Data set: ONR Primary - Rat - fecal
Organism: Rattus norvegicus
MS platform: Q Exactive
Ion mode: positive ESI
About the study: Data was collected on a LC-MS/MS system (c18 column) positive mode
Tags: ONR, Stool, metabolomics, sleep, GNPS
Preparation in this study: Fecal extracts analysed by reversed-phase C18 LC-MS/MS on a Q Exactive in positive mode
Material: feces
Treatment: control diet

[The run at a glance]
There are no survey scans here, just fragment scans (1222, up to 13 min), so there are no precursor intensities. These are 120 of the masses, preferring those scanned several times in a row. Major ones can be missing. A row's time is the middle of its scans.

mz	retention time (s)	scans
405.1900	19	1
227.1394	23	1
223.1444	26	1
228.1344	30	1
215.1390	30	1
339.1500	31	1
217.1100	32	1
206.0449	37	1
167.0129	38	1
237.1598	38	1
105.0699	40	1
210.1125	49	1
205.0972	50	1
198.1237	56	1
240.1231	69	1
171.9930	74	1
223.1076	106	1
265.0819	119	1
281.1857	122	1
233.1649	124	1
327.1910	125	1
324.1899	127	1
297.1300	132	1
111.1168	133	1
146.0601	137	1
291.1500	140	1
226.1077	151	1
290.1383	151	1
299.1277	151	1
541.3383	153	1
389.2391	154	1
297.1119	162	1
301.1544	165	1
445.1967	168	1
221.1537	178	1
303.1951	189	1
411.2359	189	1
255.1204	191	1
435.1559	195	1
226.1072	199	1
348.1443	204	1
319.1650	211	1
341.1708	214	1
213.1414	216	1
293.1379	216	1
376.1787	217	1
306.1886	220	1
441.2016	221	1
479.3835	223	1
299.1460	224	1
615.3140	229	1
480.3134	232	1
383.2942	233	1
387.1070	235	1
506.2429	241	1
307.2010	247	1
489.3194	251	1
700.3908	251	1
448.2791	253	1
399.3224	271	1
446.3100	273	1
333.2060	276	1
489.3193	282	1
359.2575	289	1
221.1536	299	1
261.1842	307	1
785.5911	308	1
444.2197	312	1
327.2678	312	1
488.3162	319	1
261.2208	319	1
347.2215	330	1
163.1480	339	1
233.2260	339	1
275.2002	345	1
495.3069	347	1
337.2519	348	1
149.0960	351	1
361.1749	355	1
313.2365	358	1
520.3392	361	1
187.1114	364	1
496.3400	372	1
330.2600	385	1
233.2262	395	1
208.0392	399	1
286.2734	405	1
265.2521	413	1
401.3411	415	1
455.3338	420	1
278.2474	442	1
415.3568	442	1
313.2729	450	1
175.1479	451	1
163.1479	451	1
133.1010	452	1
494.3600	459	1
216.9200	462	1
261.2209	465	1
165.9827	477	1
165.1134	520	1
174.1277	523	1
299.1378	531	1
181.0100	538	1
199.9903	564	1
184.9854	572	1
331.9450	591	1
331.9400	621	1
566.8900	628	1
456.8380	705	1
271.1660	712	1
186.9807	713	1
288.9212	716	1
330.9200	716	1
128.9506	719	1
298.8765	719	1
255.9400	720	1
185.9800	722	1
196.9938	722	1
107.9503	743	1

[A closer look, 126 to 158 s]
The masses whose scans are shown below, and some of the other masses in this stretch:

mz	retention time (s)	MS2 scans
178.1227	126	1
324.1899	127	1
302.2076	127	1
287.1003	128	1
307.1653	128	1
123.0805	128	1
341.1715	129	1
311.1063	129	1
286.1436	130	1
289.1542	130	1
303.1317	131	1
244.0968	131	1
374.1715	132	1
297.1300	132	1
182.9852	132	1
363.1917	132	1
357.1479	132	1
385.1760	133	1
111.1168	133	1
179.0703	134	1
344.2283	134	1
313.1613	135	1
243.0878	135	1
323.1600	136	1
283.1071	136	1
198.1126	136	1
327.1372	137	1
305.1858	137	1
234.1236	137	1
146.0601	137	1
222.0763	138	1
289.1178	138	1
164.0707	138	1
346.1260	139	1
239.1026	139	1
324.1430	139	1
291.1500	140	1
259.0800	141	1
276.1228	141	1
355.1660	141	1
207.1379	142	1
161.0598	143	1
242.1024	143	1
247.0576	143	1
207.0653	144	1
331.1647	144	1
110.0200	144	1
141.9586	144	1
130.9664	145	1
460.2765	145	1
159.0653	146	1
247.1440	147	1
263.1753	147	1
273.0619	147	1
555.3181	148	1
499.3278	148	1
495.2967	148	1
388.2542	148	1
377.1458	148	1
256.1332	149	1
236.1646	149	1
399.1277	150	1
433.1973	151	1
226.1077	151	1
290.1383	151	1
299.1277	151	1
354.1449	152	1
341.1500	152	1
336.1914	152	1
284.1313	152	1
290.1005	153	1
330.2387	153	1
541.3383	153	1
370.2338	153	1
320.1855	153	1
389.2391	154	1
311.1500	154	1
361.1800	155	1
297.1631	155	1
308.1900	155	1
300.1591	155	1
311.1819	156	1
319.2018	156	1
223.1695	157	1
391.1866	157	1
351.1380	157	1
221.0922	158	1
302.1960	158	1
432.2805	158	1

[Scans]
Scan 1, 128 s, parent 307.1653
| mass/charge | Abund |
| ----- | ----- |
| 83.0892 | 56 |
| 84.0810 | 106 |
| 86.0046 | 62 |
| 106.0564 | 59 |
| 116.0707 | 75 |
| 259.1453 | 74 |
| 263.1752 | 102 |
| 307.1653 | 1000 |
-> Tentative composition C16H23N2O4+. Another ion of the same compound would help confirm this. (p = 0.76).
Peak formulas, by exact mass: 307.1653 C16H23N2O4+ (precursor); 263.1752 C15H23N2O2+ (CO2 lost); 259.1453 C15H19N2O2+ (CH4O2 lost); 116.0707 C5H10NO2+; 84.0810 C5H10N+

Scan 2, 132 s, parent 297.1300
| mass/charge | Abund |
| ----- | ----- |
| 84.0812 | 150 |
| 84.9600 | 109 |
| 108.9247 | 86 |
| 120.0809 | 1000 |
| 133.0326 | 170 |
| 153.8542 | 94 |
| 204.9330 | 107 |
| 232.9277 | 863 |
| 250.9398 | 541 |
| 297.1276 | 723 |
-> Fragments with one fitting formula: 84.0812 C5H10N+.

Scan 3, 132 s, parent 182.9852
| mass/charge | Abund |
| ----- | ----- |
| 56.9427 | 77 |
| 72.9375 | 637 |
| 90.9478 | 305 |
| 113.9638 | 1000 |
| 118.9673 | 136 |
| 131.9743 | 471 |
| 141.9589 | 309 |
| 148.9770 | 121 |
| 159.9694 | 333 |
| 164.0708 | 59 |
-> Likely inorganic or metal-containing ion. (p = 0.80)

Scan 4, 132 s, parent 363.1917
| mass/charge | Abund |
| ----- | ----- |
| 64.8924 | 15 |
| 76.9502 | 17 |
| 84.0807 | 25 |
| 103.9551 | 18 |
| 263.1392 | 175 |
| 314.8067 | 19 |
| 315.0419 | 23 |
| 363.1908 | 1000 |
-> C19H27N2O5+; most likely C19H26N2O5 as [M+H]+. No structure assigned. (p = 0.71).
Ranked candidates for C19H26N2O5 [M+H]+: 0.17 CC(C)(C)OC(=O)N1CCCC1CNC(=O)C1COc2ccccc2O1; 0.05 CC(C)(C)OC(=O)NC(Cc1ccccc1)C(=O)N1CCCC1C(=O)O; 0.03 CC(C)(C)OC(=O)N1CCCC1C(=O)NC(Cc1ccccc1)C(=O)O; 0.75 other
Peak formulas, by exact mass: 363.1908 C19H27N2O5+ (precursor); 263.1392 C14H19N2O3+; 84.0807 C5H10N+

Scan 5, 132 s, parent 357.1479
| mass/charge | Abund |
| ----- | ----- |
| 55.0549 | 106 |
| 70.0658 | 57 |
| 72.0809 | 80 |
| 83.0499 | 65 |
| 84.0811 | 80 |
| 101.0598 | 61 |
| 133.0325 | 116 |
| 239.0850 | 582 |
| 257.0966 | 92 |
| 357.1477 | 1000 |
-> Ranked ion formulas (unconfirmed): C16H25N2O5S+ 0.39. Fragments with one fitting formula: 84.0811 C5H10N+, 83.0499 C5H7O+, 72.0809 C4H10N+, 70.0658 C4H8N+, 55.0549 C4H7+.

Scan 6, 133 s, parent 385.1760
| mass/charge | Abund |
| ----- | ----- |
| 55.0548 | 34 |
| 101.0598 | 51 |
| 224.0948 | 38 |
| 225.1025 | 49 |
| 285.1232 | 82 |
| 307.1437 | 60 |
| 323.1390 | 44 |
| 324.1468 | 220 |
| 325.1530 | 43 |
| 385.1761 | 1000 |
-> Ranked ion formulas (unconfirmed): C21H25N2O5+ 0.83. If right, neutral C21H24N2O5, [M+H]+. If C21H25N2O5+: assigned product ions: 323.1390 C19H19N2O3+, 307.1437 C19H19N2O2+, 285.1232 C16H17N2O3+, 225.1025 C14H13N2O+, 101.0598 C5H9O2+, 55.0548 C4H7+.

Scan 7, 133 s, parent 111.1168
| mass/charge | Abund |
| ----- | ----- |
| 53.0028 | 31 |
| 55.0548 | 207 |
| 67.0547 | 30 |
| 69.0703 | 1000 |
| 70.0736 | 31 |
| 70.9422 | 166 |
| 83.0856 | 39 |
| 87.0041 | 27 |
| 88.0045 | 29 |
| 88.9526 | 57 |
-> Ion formula C8H15+; adduct and structure open. (p = 1.00).
Peak formulas, by exact mass: 69.0703 C5H9+ (C3H6 lost); 55.0548 C4H7+ (C4H8 lost)

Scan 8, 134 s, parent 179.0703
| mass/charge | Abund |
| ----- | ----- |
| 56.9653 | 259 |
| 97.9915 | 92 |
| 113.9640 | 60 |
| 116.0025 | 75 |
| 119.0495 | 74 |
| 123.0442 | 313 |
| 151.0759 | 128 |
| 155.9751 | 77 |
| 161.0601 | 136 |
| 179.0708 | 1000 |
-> C10H11O3+; most likely C10H10O3 as [M+H]+. No structure assigned. (p = 0.75).
Ranked candidates for C10H10O3 [M+H]+: 0.09 5,6-dihydroxy-2-methyl-2,3-dihydroinden-1-one, CC1Cc2cc(O)c(O)cc2C1=O; 0.05 Coniferyl aldehyde, COc1cc(C=CC=O)ccc1O; 0.86 other
Peak formulas, by exact mass: 179.0708 C10H11O3+ (precursor); 161.0601 C10H9O2+ (H2O lost); 151.0759 C9H11O2+ (CO lost); 123.0442 C7H7O2+ (C3H4O lost); 119.0495 C8H7O+ (C2H4O2 lost)

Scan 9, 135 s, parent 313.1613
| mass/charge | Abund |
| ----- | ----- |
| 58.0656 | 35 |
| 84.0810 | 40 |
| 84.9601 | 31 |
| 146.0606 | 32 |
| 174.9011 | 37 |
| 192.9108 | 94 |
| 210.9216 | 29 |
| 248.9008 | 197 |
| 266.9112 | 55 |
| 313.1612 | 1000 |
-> Fragments with one fitting formula: 84.0810 C5H10N+, 58.0656 C3H8N+.

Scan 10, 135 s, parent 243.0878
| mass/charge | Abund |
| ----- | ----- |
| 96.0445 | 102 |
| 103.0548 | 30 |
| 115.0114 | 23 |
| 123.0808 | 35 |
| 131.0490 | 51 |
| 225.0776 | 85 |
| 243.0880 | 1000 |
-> Tentative composition C12H11N4O2+. (p = 0.51).
Peak formulas, by exact mass: 243.0880 C12H11N4O2+ (precursor); 225.0776 C12H9N4O+ (H2O lost); 131.0490 C9H7O+; 103.0548 C8H7+; 96.0445 C5H6NO+

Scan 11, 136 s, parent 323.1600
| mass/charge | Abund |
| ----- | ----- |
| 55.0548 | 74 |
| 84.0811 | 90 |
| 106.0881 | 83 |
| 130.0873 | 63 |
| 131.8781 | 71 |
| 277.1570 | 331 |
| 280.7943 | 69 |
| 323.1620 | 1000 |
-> Tentative composition C16H23N2O5+. A better scan would help confirm this.

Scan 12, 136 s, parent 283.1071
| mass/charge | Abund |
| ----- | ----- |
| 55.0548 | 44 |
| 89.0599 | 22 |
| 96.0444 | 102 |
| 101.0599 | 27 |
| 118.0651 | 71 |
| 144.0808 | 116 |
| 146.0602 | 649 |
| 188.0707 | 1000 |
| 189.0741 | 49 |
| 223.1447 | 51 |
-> Ion formula C16H15N2O3+; adduct and structure open. A better scan would help confirm this. (p = 0.91).
Ranked candidates for C16H15N2O3 [M]+: 0.18 O=C(O)C(Cc1c[nH]c2ccccc12)[n+]1cccc(O)c1 (in silico); 0.82 other
Peak formulas, by exact mass: 188.0707 C11H10NO2+ (C5H5NO lost); 146.0602 C9H8NO+; 144.0808 C10H10N+; 118.0651 C8H8N+; 96.0444 C5H6NO+; 55.0548 C4H7+

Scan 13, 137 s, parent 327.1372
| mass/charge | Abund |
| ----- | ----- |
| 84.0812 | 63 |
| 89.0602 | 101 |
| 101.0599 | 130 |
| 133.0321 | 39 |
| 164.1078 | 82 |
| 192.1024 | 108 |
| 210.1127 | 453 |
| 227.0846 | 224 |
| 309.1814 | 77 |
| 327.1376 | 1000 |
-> Ranked ion formulas (unconfirmed): C15H23N2O4S+ 0.30. Fragments with one fitting formula: 164.1078 C10H14NO+, 101.0599 C5H9O2+, 89.0602 C4H9O2+, 84.0812 C5H10N+.

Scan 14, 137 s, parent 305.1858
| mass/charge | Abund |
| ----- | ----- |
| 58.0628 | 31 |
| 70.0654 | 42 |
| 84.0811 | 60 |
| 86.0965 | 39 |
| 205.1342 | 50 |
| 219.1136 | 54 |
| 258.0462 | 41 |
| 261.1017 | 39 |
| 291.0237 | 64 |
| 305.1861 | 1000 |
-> Tentative composition C17H25N2O3+. (p = 0.82).
Peak formulas, by exact mass: 305.1861 C17H25N2O3+ (precursor); 219.1136 C12H15N2O2+ (C5H10O lost); 205.1342 C12H17N2O+; 86.0965 C5H12N+; 84.0811 C5H10N+; 70.0654 C4H8N+

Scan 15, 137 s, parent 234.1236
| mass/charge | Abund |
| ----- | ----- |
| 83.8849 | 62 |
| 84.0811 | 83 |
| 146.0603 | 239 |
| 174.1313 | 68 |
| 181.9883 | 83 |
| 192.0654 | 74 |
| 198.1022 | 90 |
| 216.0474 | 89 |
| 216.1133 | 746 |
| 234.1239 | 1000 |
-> Tentative composition C12H16N3O2+. (p = 0.51).
Peak formulas, by exact mass: 234.1239 C12H16N3O2+ (precursor); 216.1133 C12H14N3O+ (H2O lost); 198.1022 C12H12N3+ (2 H2O lost); 146.0603 C9H8NO+ (C3H8N2O lost); 84.0811 C5H10N+

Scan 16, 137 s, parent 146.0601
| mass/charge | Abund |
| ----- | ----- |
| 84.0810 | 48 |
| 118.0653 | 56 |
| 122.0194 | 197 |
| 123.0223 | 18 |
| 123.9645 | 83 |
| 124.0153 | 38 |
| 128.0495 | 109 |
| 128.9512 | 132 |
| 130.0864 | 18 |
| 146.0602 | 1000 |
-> Ion formula C9H8NO+; adduct and structure open. A better scan would help confirm this.

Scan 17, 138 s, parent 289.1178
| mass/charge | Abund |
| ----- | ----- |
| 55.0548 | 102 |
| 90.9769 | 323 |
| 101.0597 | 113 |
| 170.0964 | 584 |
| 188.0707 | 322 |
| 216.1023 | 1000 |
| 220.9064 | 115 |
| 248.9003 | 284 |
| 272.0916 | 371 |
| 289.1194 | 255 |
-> [M+H]+ of C15H16N2O4; best candidate, uncertain: O=C(O)CCC1NC(C(=O)O)Cc2c1[nH]c1ccccc21. (p = 0.54). Class: Harmala alkaloids.
Ranked candidates for C15H16N2O4 [M+H]+: 0.54 O=C(O)CCC1NC(C(=O)O)Cc2c1[nH]c1ccccc21; 0.04 O=C(O)CCC1(C(=O)O)NCCc2c1[nH]c1ccccc21; 0.42 other
Peak formulas, by exact mass: 289.1194 C15H17N2O4+ (precursor); 272.0916 C15H14NO4+ (NH3 lost); 216.1023 C13H14NO2+ (C2H3NO2 lost); 188.0707 C11H10NO2+; 170.0964 C12H12N+; 101.0597 C5H9O2+; 55.0548 C4H7+

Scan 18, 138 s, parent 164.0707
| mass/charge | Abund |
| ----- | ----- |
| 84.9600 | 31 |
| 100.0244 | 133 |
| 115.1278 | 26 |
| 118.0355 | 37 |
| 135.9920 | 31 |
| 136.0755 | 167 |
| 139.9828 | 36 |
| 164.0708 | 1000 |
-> Ion formula C9H10NO2+; adduct and structure open. A better scan would help confirm this.

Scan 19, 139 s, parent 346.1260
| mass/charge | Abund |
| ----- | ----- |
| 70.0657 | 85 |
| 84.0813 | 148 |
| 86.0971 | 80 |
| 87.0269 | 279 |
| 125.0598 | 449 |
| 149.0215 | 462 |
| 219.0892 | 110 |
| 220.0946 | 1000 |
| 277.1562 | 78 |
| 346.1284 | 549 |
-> Tentative composition C16H21NNaO6+. (p = 0.69).
Peak formulas, by exact mass: 346.1284 C16H21NNaO6+ (precursor); 220.0946 C10H15NNaO3+; 219.0892 C12H13NO3+•; 149.0215 C6H6NaO3+; 125.0598 C7H9O2+; 86.0971 C5H12N+; 84.0813 C5H10N+; 70.0657 C4H8N+

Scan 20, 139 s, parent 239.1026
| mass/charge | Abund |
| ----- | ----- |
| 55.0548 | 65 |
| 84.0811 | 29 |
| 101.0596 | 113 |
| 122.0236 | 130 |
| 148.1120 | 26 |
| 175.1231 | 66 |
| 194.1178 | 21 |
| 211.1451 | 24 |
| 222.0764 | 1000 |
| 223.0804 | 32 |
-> Ion formula C11H15N2O4+; adduct and structure open. (p = 0.97).
Peak formulas, by exact mass: 222.0764 C11H12NO4+ (NH3 lost); 122.0236 C6H4NO2+; 101.0596 C5H9O2+; 55.0548 C4H7+

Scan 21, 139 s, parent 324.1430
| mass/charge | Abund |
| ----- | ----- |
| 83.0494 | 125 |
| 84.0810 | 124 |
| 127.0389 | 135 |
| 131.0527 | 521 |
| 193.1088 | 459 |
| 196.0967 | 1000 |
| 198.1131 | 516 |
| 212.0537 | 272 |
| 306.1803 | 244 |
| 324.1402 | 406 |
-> Tentative composition C16H22NO6+. (p = 0.78).
Peak formulas, by exact mass: 198.1131 C10H16NO3+; 196.0967 C10H14NO3+; 127.0389 C6H7O3+; 84.0810 C5H10N+; 83.0494 C5H7O+

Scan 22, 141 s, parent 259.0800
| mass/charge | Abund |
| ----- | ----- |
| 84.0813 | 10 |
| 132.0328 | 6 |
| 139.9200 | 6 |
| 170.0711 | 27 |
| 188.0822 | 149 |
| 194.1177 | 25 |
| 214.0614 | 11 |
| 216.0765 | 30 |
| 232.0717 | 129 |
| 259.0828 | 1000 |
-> C12H11N4O3+; most likely C12H10N4O3 as [M+H]+. No structure assigned. (p = 0.72).
Peak formulas, by exact mass: 259.0828 C12H11N4O3+ (precursor); 232.0717 C11H10N3O3+ (HCN lost); 216.0765 C11H10N3O2+ (HNCO lost); 214.0614 C11H8N3O2+ (CH3NO lost); 188.0822 C10H10N3O+ (C2HNO2 lost); 170.0711 C10H8N3+ (C2H3NO3 lost)

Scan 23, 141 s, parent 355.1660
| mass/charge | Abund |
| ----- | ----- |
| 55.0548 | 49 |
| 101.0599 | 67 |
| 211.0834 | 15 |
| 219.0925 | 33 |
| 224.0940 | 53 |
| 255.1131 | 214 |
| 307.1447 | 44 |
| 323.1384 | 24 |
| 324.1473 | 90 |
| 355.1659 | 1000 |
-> Ranked ion formulas (unconfirmed): C20H23N2O4+ 0.38. Fragments with one fitting formula: 101.0599 C5H9O2+, 55.0548 C4H7+.

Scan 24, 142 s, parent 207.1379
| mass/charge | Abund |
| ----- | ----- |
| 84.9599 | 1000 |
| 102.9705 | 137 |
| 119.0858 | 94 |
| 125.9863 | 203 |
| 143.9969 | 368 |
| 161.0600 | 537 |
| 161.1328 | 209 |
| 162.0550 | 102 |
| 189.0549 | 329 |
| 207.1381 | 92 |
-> Ion formula C13H19O2+; adduct and structure open. Some main peaks are unassigned, so the spectrum may be mixed.

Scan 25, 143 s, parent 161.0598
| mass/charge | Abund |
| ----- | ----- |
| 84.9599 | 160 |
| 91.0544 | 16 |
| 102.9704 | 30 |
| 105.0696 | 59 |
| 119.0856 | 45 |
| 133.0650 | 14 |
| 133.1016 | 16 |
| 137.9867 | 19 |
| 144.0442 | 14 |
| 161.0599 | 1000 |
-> Tentative composition C10H9O2+.

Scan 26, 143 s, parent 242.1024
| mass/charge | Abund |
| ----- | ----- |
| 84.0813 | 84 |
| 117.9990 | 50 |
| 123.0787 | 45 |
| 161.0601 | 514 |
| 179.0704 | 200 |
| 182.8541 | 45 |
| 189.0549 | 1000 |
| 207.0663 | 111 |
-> Ion formula C11H16NO5+; adduct and structure open. (p = 1.00).
Peak formulas, by exact mass: 207.0663 C11H11O4+ (H2O + NH3 lost); 189.0549 C11H9O3+ (2 H2O + NH3 lost); 179.0704 C10H11O3+ (CH5NO2 lost); 161.0601 C10H9O2+

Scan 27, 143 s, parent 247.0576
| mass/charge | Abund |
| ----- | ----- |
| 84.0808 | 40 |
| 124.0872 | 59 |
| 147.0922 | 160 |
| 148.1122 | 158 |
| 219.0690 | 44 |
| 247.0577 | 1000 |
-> Fragments with one fitting formula: 84.0808 C5H10N+.

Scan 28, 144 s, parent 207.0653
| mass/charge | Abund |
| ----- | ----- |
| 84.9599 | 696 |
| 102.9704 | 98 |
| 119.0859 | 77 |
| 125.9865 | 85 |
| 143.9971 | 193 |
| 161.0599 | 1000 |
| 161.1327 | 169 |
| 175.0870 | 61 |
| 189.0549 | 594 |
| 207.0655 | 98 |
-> C11H11O4+; most likely C11H10O4 as [M+H]+. No structure assigned. (p = 0.86).
Peak formulas, by exact mass: 207.0655 C11H11O4+ (precursor); 189.0549 C11H9O3+ (H2O lost); 161.0599 C10H9O2+ (CH2O2 lost); 119.0859 C9H11+ (C2O4 lost)

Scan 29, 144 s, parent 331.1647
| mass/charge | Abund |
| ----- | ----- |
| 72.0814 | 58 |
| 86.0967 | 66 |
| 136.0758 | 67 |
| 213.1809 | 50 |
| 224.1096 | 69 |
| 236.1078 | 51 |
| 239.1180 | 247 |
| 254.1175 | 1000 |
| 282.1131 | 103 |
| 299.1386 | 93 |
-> Tentative composition C18H23N2O4+. (p = 0.62).
Peak formulas, by exact mass: 299.1386 C17H19N2O3+ (CH4O lost); 282.1131 C17H16NO3+; 254.1175 C16H16NO2+ (C2H7NO2 lost); 239.1180 C15H15N2O+ (C3H8O3 lost); 236.1078 C16H14NO+; 136.0758 C8H10NO+; 86.0967 C5H12N+; 72.0814 C4H10N+

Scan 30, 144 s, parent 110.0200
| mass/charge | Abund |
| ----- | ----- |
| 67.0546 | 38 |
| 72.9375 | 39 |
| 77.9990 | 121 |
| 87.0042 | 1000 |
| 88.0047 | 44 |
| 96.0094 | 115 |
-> Likely inorganic or metal-containing ion. A better scan would help confirm this. (p = 0.90)

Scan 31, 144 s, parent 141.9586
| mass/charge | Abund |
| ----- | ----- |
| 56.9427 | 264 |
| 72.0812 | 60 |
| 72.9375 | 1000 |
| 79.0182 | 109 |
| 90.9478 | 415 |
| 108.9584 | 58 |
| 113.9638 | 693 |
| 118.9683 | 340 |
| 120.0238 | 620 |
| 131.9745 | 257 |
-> Likely inorganic or metal-containing ion. (p = 0.80)

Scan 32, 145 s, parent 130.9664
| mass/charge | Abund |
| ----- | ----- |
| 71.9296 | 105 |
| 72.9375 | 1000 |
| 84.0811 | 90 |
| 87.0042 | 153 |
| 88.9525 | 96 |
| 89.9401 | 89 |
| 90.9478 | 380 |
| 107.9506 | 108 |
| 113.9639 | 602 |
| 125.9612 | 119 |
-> Likely inorganic or metal-containing ion. (p = 0.80)

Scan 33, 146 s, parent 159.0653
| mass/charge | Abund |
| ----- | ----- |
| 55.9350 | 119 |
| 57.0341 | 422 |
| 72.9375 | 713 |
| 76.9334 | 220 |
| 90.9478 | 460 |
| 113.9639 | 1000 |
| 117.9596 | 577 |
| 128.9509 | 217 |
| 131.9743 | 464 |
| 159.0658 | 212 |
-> Tentative composition C7H11O4+. A better scan would help confirm this. Some main peaks are unassigned, so the spectrum may be mixed.

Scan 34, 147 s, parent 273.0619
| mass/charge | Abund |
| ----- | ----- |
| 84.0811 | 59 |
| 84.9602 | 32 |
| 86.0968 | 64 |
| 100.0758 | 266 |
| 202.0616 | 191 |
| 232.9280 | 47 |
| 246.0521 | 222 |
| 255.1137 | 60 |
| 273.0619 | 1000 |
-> Tentative composition C12H9N4O4+. A better scan would help confirm this.

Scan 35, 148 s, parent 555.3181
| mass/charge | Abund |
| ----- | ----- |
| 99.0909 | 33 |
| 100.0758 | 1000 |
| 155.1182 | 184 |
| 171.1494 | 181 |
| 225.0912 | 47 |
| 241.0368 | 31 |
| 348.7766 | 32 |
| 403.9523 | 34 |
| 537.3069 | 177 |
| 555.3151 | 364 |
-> Tentative composition C30H43N4O6+. A better scan would help confirm this. (p = 0.69).
Peak formulas, by exact mass: 555.3151 C30H43N4O6+ (precursor); 537.3069 C30H41N4O5+ (H2O lost); 225.0912 C15H13O2+; 171.1494 C9H19N2O+; 155.1182 C8H15N2O+; 100.0758 C5H10NO+

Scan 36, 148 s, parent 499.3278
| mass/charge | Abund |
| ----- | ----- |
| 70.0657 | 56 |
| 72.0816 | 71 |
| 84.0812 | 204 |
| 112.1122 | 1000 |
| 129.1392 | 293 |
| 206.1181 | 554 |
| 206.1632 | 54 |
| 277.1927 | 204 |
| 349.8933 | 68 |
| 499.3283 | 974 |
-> Tentatively O=C(CCc1ccccc1O)NCCCNCCCCNCCCNC(=O)CCc1ccccc1O or a related isomer (C28H42N4O4, [M+H]+). (p = 0.51).
Ranked candidates for C28H42N4O4 [M+H]+: 0.17 O=C(CCc1ccccc1O)NCCCNCCCCNCCCNC(=O)CCc1ccccc1O; 0.07 NCCCNCCCCN(CCCNC(=O)CCc1ccc(O)cc1)C(=O)CCc1ccc(O)cc1 (in silico); 0.04 O=C(CCc1ccc(O)cc1)NCCCNCCCCNCCCNC(=O)CCc1ccc(O)cc1; 0.72 other
Peak formulas, by exact mass: 499.3283 C28H43N4O4+ (precursor); 277.1927 C16H25N2O2+; 206.1181 C12H16NO2+; 129.1392 C7H17N2+; 112.1122 C7H14N+; 84.0812 C5H10N+; 72.0816 C4H10N+; 70.0657 C4H8N+

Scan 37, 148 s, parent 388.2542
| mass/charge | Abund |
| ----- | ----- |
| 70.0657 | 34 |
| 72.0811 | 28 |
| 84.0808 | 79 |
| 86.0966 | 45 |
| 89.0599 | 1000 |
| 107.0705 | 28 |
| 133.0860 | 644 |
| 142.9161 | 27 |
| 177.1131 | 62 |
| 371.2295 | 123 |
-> [M+NH4]+ of C16H34O9, probably Octaethylene glycol, OCCOCCOCCOCCOCCOCCOCCOCCO. (p = 0.90).
Ranked candidates for C16H34O9 [M+NH4]+: 0.90 Octaethylene glycol, OCCOCCOCCOCCOCCOCCOCCOCCO; 0.10 other
Peak formulas, by exact mass: 371.2295 C16H35O9+ (NH3 lost); 177.1131 C8H17O4+; 133.0860 C6H13O3+; 89.0599 C4H9O2+

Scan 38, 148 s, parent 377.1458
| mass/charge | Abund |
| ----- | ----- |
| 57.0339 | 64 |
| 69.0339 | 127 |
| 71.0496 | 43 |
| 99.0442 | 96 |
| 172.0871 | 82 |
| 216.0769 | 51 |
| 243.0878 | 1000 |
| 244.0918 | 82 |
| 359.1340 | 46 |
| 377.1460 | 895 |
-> [M+H]+, C17H20N4O6, Cc1cc2nc3c(=O)[nH]c(=O)nc-3n(CC(O)C(O)C(O)CO)c2cc1C, Riboflavin [level 2].
Peak formulas, by exact mass: 377.1460 C17H21N4O6+ (precursor); 359.1340 C17H19N4O5+ (H2O lost); 216.0769 C11H10N3O2+; 172.0871 C10H10N3+; 99.0442 C5H7O2+; 71.0496 C4H7O+; 69.0339 C4H5O+; 57.0339 C3H5O+

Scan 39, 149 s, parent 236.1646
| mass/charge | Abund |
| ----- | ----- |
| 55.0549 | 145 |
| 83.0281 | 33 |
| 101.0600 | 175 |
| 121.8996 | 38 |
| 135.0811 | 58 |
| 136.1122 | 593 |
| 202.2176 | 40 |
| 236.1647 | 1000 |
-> Ion formula C14H22NO2+; adduct and structure open. (p = 1.00).
Peak formulas, by exact mass: 236.1647 C14H22NO2+ (precursor); 136.1122 C9H14N+; 135.0811 C9H11O+; 101.0600 C5H9O2+; 55.0549 C4H7+

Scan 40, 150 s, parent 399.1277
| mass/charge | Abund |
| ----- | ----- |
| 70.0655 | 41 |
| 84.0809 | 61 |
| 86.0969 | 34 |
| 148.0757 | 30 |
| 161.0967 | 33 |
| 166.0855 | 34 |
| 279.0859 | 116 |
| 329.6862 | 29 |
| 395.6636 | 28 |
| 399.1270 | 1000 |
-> Appears at about the same time as scan 38, and together they fit one molecule, C17H20N4O6, as [M+H]+ there and [M+Na]+ here. [M+Na]+ of C17H20N4O6, probably Riboflavin, Cc1cc2nc3c(=O)[nH]c(=O)nc-3n(CC(O)C(O)C(O)CO)c2cc1C. A better scan would help confirm this. (p = 0.80).
Ranked candidates for C17H20N4O6 [M+Na]+: 0.80 Riboflavin, Cc1cc2nc3c(=O)[nH]c(=O)nc-3n(CC(O)C(O)C(O)CO)c2cc1C; 0.20 other
Peak formulas, by exact mass: 399.1270 C17H20N4NaO6+ (precursor); 166.0855 C9H12NO2+; 161.0967 C11H13O+; 148.0757 C9H10NO+; 86.0969 C5H12N+; 84.0809 C5H10N+; 70.0655 C4H8N+

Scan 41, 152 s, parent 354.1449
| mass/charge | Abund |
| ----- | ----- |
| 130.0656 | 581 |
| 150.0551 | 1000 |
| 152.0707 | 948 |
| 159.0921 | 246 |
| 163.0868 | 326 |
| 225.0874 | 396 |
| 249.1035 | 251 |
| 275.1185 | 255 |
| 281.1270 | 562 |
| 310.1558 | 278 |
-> C19H20N3O4+; most likely C19H19N3O4 as [M+H]+. No structure assigned. (p = 0.86).
Ranked candidates for C19H19N3O4 [M+H]+: 0.46 Cc1ncc(CO)c(C2NC(C(=O)O)Cc3c2[nH]c2ccccc32)c1O; 0.09 Cc1ncc(CO)c(C=NC(Cc2c[nH]c3ccccc23)C(=O)O)c1O; 0.03 O=C(O)C1=CC(=CC=NC(Cc2c[nH]c3ccccc23)C(=O)O)CCN1; 0.42 other
Peak formulas, by exact mass: 310.1558 C18H20N3O2+ (CO2 lost); 275.1185 C18H15N2O+ (CH5NO3 lost); 249.1035 C16H13N2O+; 225.0874 C10H13N2O4+; 163.0868 C9H11N2O+; 159.0921 C10H11N2+; 152.0707 C8H10NO2+; 150.0551 C8H8NO2+; 130.0656 C9H8N+

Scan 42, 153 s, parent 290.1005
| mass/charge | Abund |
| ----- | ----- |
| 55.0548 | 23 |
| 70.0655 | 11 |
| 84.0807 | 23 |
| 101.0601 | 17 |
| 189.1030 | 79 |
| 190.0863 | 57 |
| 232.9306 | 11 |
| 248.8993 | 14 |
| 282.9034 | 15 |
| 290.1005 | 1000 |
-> Fragments with one fitting formula: 101.0601 C5H9O2+, 84.0807 C5H10N+, 70.0655 C4H8N+, 55.0548 C4H7+.

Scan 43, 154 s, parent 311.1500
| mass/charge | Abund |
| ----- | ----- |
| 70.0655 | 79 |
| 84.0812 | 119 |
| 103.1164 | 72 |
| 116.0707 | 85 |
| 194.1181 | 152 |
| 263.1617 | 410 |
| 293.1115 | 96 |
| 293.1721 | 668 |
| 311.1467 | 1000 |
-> Fragments with one fitting formula: 116.0707 C5H10NO2+, 84.0812 C5H10N+, 70.0655 C4H8N+.

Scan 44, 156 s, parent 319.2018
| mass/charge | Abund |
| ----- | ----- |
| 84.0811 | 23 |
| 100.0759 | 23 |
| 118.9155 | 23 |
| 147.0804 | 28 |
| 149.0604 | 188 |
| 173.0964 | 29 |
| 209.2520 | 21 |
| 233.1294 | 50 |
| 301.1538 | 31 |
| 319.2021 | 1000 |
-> Ion formula C18H27N2O3+; adduct and structure open. (p = 0.94).
Peak formulas, by exact mass: 319.2021 C18H27N2O3+ (precursor); 233.1294 C13H17N2O2+ (C5H10O lost); 173.0964 C12H13O+; 149.0604 C9H9O2+; 147.0804 C10H11O+; 100.0759 C5H10NO+; 84.0811 C5H10N+

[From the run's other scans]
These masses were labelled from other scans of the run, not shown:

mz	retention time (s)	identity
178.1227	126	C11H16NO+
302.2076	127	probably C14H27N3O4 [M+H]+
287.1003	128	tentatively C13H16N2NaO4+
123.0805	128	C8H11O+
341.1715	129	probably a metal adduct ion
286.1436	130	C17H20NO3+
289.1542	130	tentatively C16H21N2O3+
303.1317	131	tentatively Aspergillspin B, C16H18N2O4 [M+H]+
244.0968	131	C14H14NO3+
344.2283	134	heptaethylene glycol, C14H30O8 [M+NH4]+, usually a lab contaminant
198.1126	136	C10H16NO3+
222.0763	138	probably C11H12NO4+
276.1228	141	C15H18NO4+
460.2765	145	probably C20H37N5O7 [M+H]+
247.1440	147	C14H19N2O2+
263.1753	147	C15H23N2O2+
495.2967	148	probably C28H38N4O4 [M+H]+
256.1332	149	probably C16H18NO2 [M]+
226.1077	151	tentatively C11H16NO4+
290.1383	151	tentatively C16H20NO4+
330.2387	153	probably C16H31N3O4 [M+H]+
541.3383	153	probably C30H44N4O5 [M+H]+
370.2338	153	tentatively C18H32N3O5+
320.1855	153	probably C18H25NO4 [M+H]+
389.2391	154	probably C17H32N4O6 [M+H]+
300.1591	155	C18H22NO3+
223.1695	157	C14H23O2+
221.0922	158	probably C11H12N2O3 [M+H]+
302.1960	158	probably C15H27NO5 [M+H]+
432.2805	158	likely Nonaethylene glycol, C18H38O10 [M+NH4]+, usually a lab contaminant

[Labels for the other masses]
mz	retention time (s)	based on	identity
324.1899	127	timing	probably [M+Na]+ of the molecule that gives 302.2076 (C14H27N3O4)
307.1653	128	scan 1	tentatively C16H23N2O4+
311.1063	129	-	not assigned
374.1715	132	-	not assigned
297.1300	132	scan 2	not assigned
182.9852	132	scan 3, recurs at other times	probably an inorganic or metal-containing ion (perhaps background, or a peak's tail)
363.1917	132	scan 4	probably C19H26N2O5 [M+H]+
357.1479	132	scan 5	not assigned
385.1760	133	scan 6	not assigned
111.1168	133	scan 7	C8H15+
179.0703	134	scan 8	probably C10H10O3 [M+H]+
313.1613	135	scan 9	not assigned
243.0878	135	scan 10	tentatively C12H11N4O2+
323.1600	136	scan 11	tentatively C16H23N2O5+
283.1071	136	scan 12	probably C16H15N2O3+
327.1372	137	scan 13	not assigned
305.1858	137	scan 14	tentatively C17H25N2O3+
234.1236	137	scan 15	tentatively C12H16N3O2+
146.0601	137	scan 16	probably C9H8NO+
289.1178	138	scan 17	tentatively O=C(O)CCC1NC(C(=O)O)Cc2c1[nH]c1ccccc21, C15H16N2O4 [M+H]+
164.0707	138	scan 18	probably C9H10NO2+
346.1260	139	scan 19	tentatively C16H21NNaO6+
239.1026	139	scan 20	C11H15N2O4+
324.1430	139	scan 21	tentatively C16H22NO6+
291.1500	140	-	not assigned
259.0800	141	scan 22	probably C12H10N4O3 [M+H]+
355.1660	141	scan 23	not assigned
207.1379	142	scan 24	probably C13H19O2+ (the spectrum may be mixed)
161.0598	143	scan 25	tentatively C10H9O2+
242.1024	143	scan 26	C11H16NO5+
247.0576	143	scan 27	not assigned
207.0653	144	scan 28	probably C11H10O4 [M+H]+
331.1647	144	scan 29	tentatively C18H23N2O4+
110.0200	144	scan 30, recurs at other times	probably an inorganic or metal-containing ion (perhaps background, or a peak's tail)
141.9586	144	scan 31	probably an inorganic or metal-containing ion
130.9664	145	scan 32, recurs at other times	probably an inorganic or metal-containing ion (perhaps background, or a peak's tail)
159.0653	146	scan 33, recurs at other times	tentatively C7H11O4+ (the spectrum may be mixed) (perhaps background, or a peak's tail)
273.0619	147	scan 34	tentatively C12H9N4O4+
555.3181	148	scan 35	tentatively C30H43N4O6+
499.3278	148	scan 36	tentatively O=C(CCc1ccccc1O)NCCCNCCCCNCCCNC(=O)CCc1ccccc1O or an isomer, C28H42N4O4 [M+H]+
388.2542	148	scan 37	likely Octaethylene glycol, C16H34O9 [M+NH4]+, usually a lab contaminant
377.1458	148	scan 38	putatively Riboflavin, C17H20N4O6 [M+H]+
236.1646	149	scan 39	C14H22NO2+
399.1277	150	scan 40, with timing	probably [M+Na]+ of the molecule that gives 377.1458 (putatively Riboflavin)
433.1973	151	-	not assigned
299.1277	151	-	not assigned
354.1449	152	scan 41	probably C19H19N3O4 [M+H]+
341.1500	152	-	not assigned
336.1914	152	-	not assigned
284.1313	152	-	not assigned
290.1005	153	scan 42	not assigned
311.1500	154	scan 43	not assigned
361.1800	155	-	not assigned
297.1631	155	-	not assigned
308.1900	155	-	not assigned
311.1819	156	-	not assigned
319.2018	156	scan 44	C18H27N2O3+
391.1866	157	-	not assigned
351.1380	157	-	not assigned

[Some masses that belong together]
- At 127 s, 2 masses probably come from one molecule, C14H27N3O4: 302.2076 [M+H]+ and 324.1899 [M+Na]+.
- At 148 s, 2 masses probably come from one molecule, putatively Riboflavin (C17H20N4O6): 377.1458 [M+H]+ and 399.1277 [M+Na]+.